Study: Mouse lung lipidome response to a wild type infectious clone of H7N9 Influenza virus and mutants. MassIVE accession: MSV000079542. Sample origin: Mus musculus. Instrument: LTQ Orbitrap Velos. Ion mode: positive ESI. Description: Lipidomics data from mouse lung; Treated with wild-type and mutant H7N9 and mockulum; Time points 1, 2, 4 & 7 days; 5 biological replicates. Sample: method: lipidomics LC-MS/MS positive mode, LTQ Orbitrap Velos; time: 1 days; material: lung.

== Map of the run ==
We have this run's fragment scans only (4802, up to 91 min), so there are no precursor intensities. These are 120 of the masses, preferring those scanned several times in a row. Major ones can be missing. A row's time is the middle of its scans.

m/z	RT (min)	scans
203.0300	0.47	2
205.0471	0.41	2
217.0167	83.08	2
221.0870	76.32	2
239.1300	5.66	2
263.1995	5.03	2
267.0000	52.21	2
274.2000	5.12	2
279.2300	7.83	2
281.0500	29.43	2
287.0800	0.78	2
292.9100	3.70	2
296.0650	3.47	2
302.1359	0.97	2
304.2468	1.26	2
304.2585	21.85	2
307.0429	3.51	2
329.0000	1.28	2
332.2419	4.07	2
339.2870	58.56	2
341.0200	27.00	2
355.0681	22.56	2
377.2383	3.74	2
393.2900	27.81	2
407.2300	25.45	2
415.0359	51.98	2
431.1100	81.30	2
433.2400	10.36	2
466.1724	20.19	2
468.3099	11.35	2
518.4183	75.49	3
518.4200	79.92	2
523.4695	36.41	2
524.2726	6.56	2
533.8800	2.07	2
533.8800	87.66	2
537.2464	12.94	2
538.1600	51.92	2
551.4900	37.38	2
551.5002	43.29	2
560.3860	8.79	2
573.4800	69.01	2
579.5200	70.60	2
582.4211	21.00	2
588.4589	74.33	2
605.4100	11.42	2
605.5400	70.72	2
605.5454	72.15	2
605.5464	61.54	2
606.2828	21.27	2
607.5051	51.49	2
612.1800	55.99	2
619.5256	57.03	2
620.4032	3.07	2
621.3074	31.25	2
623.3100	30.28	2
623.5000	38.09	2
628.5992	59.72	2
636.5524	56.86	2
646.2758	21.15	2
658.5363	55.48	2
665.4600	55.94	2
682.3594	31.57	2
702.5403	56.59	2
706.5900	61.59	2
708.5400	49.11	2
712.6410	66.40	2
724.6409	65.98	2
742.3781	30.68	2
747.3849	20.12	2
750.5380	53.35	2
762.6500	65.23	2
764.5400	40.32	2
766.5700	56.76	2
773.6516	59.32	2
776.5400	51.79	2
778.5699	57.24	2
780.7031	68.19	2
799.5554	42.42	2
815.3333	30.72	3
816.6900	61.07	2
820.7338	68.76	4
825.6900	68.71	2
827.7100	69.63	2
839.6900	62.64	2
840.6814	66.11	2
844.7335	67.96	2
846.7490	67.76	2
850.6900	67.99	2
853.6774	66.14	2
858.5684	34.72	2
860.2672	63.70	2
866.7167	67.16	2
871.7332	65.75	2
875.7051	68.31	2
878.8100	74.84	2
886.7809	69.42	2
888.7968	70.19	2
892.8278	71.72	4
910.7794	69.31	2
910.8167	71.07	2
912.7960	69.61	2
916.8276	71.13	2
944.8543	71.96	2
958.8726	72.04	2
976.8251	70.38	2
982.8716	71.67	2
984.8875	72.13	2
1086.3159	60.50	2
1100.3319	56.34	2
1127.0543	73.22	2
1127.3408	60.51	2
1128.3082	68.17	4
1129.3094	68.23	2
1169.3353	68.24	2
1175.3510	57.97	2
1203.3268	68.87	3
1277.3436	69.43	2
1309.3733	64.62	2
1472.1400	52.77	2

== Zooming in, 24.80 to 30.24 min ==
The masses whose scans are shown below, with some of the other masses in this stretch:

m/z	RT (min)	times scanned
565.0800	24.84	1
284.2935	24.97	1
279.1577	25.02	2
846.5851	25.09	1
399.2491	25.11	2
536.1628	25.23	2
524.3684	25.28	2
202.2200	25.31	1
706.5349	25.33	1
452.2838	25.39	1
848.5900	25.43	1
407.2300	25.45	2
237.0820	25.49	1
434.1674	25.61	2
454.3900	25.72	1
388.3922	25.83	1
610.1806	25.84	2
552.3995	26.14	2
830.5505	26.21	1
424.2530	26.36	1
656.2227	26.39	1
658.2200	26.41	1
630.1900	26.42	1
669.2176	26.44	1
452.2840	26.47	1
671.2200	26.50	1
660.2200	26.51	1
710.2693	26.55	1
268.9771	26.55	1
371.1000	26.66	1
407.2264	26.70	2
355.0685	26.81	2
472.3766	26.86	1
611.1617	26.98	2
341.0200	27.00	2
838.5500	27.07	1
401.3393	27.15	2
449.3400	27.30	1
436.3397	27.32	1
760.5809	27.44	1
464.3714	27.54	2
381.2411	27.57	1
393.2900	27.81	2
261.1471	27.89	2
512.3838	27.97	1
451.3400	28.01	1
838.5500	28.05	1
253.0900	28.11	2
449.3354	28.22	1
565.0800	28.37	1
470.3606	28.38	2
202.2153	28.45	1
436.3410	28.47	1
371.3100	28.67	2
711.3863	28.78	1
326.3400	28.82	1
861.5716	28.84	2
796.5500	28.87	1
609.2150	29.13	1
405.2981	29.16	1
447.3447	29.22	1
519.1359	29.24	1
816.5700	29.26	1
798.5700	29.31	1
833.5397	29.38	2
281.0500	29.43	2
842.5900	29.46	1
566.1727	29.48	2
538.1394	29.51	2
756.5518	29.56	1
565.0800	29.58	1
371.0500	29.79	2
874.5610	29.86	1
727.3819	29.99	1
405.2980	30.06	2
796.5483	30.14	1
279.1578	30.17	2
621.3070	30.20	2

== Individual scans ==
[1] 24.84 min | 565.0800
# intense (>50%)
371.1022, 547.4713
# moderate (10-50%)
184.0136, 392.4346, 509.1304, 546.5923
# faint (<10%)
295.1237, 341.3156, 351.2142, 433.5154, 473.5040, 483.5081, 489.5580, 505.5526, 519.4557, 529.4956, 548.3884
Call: Best ion formula, uncertain: C16H27N2O16P2+. A better scan would help confirm this.

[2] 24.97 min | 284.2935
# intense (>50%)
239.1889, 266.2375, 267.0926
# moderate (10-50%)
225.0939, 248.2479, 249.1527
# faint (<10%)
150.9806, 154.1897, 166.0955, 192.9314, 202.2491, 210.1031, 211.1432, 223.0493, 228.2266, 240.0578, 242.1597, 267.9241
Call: Best ion formula, uncertain: C18H38NO+. Some main peaks are unassigned, so the spectrum may be mixed.

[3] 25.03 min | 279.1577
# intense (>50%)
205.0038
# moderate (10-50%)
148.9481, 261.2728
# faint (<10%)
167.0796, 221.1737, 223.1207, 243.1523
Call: Composition C16H23O4+; not identified further. A better scan would help confirm this. Some main peaks are unassigned, so the spectrum may be mixed.

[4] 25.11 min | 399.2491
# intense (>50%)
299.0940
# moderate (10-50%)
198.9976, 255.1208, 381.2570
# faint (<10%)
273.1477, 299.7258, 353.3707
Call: Composition C18H40O7P+; not identified further. A better scan would help confirm this. Some main peaks are unassigned, so the spectrum may be mixed.

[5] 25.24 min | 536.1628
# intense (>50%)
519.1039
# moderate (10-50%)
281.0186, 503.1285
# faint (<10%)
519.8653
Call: Likely siloxane background ion. A better scan would help confirm this.

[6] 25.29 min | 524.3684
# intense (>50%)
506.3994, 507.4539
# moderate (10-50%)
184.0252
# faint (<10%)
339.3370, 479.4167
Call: Best ion formula, uncertain: C26H55NO7P+. A better scan would help confirm this. Some main peaks are unassigned, so the spectrum may be mixed.

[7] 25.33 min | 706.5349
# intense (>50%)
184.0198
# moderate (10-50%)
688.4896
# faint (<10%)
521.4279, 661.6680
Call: Best ion formula, uncertain: C38H77NO8P+.

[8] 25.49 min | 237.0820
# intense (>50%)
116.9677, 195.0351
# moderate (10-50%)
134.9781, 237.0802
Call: Likely inorganic or metal-containing ion.

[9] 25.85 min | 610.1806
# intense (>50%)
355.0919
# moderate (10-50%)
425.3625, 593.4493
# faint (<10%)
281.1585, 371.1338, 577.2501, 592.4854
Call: Likely siloxane background ion. A better scan would help confirm this.

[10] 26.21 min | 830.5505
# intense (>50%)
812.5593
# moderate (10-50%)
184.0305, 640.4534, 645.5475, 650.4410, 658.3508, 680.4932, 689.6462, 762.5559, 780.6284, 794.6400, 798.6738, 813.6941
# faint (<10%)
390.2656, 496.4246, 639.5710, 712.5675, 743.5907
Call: Best ion formula, uncertain: C44H81NO11P+. Some main peaks are unassigned, so the spectrum may be mixed.

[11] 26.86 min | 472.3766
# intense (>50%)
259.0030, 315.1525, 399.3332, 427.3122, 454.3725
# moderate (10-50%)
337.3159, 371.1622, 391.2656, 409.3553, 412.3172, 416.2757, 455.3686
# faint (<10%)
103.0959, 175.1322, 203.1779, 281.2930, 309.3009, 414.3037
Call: Best ion formula, uncertain: C30H50NO3+. Some main peaks are unassigned, so the spectrum may be mixed.

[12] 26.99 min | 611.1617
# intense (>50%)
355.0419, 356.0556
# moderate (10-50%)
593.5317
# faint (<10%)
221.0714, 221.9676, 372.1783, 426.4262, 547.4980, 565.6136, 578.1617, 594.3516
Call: Likely siloxane background ion. A better scan would help confirm this.

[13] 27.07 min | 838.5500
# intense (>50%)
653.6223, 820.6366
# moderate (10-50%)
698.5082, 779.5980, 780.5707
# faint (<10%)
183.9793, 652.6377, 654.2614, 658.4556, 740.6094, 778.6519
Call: Best ion formula, uncertain: C46H79NO10P+. What was isolated is the M+2 isotope of that ion.

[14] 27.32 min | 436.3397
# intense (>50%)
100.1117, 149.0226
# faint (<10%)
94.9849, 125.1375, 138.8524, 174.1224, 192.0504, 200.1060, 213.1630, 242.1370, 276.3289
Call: Best ion formula, uncertain: C26H46NO4+. Class: Benzene and substituted derivatives.
Fragment ions:
- 149.0226 = C8H5O3+
- 200.1060 = C13H14NO+
- 213.1630 = C16H21+
- 242.1370 = C12H20NO4+ (C14H26 lost)

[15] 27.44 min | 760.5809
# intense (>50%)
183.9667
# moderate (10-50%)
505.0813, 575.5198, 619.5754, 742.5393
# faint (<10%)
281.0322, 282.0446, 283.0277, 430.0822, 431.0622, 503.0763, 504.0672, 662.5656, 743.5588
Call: Best ion formula, uncertain: C42H83NO8P+. A better scan would help confirm this. Some main peaks are unassigned, so the spectrum may be mixed.

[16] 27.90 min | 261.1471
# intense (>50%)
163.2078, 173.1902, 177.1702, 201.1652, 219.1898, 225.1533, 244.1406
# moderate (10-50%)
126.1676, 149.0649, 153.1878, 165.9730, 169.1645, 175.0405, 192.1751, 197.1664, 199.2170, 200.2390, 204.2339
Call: Best ion formula, uncertain: C16H21O3+. Another ion of the same compound would help confirm this. Some main peaks are unassigned, so the spectrum may be mixed.

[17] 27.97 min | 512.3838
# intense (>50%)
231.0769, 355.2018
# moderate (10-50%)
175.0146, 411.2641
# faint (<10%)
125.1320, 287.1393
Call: Low-mass fragments fit 125.1320 C9H17+. Candidate ion formulas, none certain: C29H55NO4P+, score 0.43. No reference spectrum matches.

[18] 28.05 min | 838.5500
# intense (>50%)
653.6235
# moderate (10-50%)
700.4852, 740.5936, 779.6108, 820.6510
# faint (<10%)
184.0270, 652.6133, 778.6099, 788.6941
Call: Best ion formula, uncertain: C46H79NO10P+. What was isolated is the M+2 isotope of that ion.

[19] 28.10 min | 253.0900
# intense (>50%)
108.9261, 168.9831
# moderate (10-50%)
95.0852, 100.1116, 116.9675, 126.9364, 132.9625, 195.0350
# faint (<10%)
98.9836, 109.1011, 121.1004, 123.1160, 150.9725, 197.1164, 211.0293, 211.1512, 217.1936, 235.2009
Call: Low-mass fragments fit 123.1160 C9H15+, 121.1004 C9H13+, 109.1011 C8H13+, 95.0852 C7H11+. No formula scored well. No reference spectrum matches.

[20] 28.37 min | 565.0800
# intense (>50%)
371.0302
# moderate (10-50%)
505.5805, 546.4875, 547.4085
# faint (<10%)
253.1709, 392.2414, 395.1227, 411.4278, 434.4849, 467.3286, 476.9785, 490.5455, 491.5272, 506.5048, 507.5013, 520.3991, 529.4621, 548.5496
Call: [M+H]+ of C16H26N2O16P2; a weak lead is dTDP-D-glucose, Cc1cn(C2CC(O)C(COP(=O)(O)OP(=O)(O)OC3OC(CO)C(O)C(O)C3O)O2)c(=O)[nH]c1=O or something close to it.

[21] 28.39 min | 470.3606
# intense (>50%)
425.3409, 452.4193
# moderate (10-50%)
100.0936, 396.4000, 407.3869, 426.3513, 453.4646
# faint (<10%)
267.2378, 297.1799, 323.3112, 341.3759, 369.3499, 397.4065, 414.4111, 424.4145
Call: Best ion formula, uncertain: C30H48NO3+. Some main peaks are unassigned, so the spectrum may be mixed.

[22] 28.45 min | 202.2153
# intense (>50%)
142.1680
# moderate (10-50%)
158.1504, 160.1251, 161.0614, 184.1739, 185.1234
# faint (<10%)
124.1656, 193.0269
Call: Best ion formula, uncertain: C12H28NO+. Some main peaks are unassigned, so the spectrum may be mixed.

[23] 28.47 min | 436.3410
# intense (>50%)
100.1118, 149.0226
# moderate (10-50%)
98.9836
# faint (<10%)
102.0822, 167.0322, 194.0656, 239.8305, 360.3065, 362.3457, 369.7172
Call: Best ion formula, uncertain: C26H46NO4+. A better scan would help confirm this.
Fragment ions:
- 149.0226 = C8H5O3+

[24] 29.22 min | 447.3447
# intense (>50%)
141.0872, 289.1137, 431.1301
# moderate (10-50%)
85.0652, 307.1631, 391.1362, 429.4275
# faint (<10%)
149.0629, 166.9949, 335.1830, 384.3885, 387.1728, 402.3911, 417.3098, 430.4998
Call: Best ion formula, uncertain: C28H47O4+. Some main peaks are unassigned, so the spectrum may be mixed.

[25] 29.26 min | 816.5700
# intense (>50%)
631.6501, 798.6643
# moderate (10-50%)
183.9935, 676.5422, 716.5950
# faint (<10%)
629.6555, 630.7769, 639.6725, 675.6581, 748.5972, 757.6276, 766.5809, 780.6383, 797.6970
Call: Best ion formula, uncertain: C44H83NO10P+. Some main peaks are unassigned, so the spectrum may be mixed.

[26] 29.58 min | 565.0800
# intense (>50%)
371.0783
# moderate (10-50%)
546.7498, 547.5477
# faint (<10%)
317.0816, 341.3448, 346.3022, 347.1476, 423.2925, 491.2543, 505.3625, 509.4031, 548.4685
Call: Best ion formula, uncertain: C16H27N2O16P2+.

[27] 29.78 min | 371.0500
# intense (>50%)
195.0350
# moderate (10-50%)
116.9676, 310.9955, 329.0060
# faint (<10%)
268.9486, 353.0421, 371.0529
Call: Candidate ion formulas, none certain: C15H16FN2O4S2+, score 0.36. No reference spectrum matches.

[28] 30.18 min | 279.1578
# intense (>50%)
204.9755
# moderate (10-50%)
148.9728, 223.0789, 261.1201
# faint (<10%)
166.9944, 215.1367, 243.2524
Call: Composition C16H23O4+; not identified further. A better scan would help confirm this. Some main peaks are unassigned, so the spectrum may be mixed.

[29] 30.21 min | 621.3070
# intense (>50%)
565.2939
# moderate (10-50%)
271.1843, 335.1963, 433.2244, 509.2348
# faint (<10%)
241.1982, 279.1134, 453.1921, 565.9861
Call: Composition C33H51O7P2+; not identified further. A better scan would help confirm this.

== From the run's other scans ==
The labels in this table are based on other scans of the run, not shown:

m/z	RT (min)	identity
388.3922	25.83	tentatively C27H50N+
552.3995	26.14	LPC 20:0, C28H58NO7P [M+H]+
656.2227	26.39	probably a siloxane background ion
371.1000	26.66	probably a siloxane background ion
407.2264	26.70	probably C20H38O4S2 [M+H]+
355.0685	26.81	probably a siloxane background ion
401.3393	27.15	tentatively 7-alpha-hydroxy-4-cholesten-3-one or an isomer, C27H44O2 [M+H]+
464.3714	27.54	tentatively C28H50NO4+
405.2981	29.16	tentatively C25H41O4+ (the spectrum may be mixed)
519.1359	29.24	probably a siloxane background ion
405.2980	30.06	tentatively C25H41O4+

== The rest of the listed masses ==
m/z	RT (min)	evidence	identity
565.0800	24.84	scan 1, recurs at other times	tentatively C16H27N2O16P2+ (perhaps background, or a peak's tail)
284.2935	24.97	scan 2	tentatively C18H38NO+ (the spectrum may be mixed)
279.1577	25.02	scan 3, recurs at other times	probably C16H23O4+ (the spectrum may be mixed) (perhaps background, or a peak's tail)
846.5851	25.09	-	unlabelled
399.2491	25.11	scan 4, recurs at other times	probably C18H40O7P+ (the spectrum may be mixed) (perhaps background, or a peak's tail)
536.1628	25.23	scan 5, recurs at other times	probably a siloxane background ion (perhaps background, or a peak's tail)
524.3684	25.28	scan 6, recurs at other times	tentatively C26H55NO7P+ (the spectrum may be mixed) (perhaps background, or a peak's tail)
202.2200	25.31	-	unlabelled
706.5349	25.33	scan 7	tentatively C38H77NO8P+
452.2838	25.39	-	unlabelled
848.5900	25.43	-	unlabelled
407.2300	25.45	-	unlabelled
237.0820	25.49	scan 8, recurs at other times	probably an inorganic or metal-containing ion (perhaps background, or a peak's tail)
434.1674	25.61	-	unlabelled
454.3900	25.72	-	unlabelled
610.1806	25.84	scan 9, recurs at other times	probably a siloxane background ion (perhaps background, or a peak's tail)
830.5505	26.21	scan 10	tentatively C44H81NO11P+ (the spectrum may be mixed)
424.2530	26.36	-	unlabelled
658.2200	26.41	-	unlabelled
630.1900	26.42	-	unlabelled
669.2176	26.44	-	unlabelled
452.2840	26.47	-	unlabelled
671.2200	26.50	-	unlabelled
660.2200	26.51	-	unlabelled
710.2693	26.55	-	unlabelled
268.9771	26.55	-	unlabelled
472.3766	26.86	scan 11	tentatively C30H50NO3+ (the spectrum may be mixed)
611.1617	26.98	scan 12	probably a siloxane background ion
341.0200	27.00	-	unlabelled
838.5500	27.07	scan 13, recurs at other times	perhaps an isotope peak of C46H79NO10P+ (perhaps background, or a peak's tail)
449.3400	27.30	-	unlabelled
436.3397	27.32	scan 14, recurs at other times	tentatively C26H46NO4+ (perhaps background, or a peak's tail)
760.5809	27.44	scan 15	tentatively C42H83NO8P+ (the spectrum may be mixed)
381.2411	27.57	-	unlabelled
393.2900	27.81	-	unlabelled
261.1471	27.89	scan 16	tentatively C16H21O3+ (the spectrum may be mixed)
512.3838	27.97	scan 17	unlabelled
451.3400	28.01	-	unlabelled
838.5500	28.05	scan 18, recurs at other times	perhaps an isotope peak of C46H79NO10P+ (perhaps background, or a peak's tail)
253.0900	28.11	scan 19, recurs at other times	unlabelled (perhaps background, or a peak's tail)
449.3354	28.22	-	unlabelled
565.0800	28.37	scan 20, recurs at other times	tentatively dTDP-D-glucose or an isomer, C16H26N2O16P2 [M+H]+ (perhaps background, or a peak's tail)
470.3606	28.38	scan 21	tentatively C30H48NO3+ (the spectrum may be mixed)
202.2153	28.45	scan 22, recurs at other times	tentatively C12H28NO+ (the spectrum may be mixed) (perhaps background, or a peak's tail)
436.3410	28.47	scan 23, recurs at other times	tentatively C26H46NO4+ (perhaps background, or a peak's tail)
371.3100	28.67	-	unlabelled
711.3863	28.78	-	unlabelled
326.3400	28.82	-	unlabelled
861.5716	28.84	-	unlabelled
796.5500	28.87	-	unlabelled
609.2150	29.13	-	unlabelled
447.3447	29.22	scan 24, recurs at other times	tentatively C28H47O4+ (the spectrum may be mixed) (perhaps background, or a peak's tail)
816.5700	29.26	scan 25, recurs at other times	tentatively C44H83NO10P+ (the spectrum may be mixed) (perhaps background, or a peak's tail)
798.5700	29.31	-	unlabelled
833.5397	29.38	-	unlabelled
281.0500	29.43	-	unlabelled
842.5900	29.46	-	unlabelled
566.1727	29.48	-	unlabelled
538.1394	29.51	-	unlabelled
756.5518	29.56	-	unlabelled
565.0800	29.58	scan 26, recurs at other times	tentatively C16H27N2O16P2+ (perhaps background, or a peak's tail)
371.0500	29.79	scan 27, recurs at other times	unlabelled (perhaps background, or a peak's tail)
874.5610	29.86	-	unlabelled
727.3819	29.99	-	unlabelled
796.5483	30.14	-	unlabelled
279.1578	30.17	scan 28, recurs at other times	probably C16H23O4+ (the spectrum may be mixed) (perhaps background, or a peak's tail)
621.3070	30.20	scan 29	probably C33H51O7P2+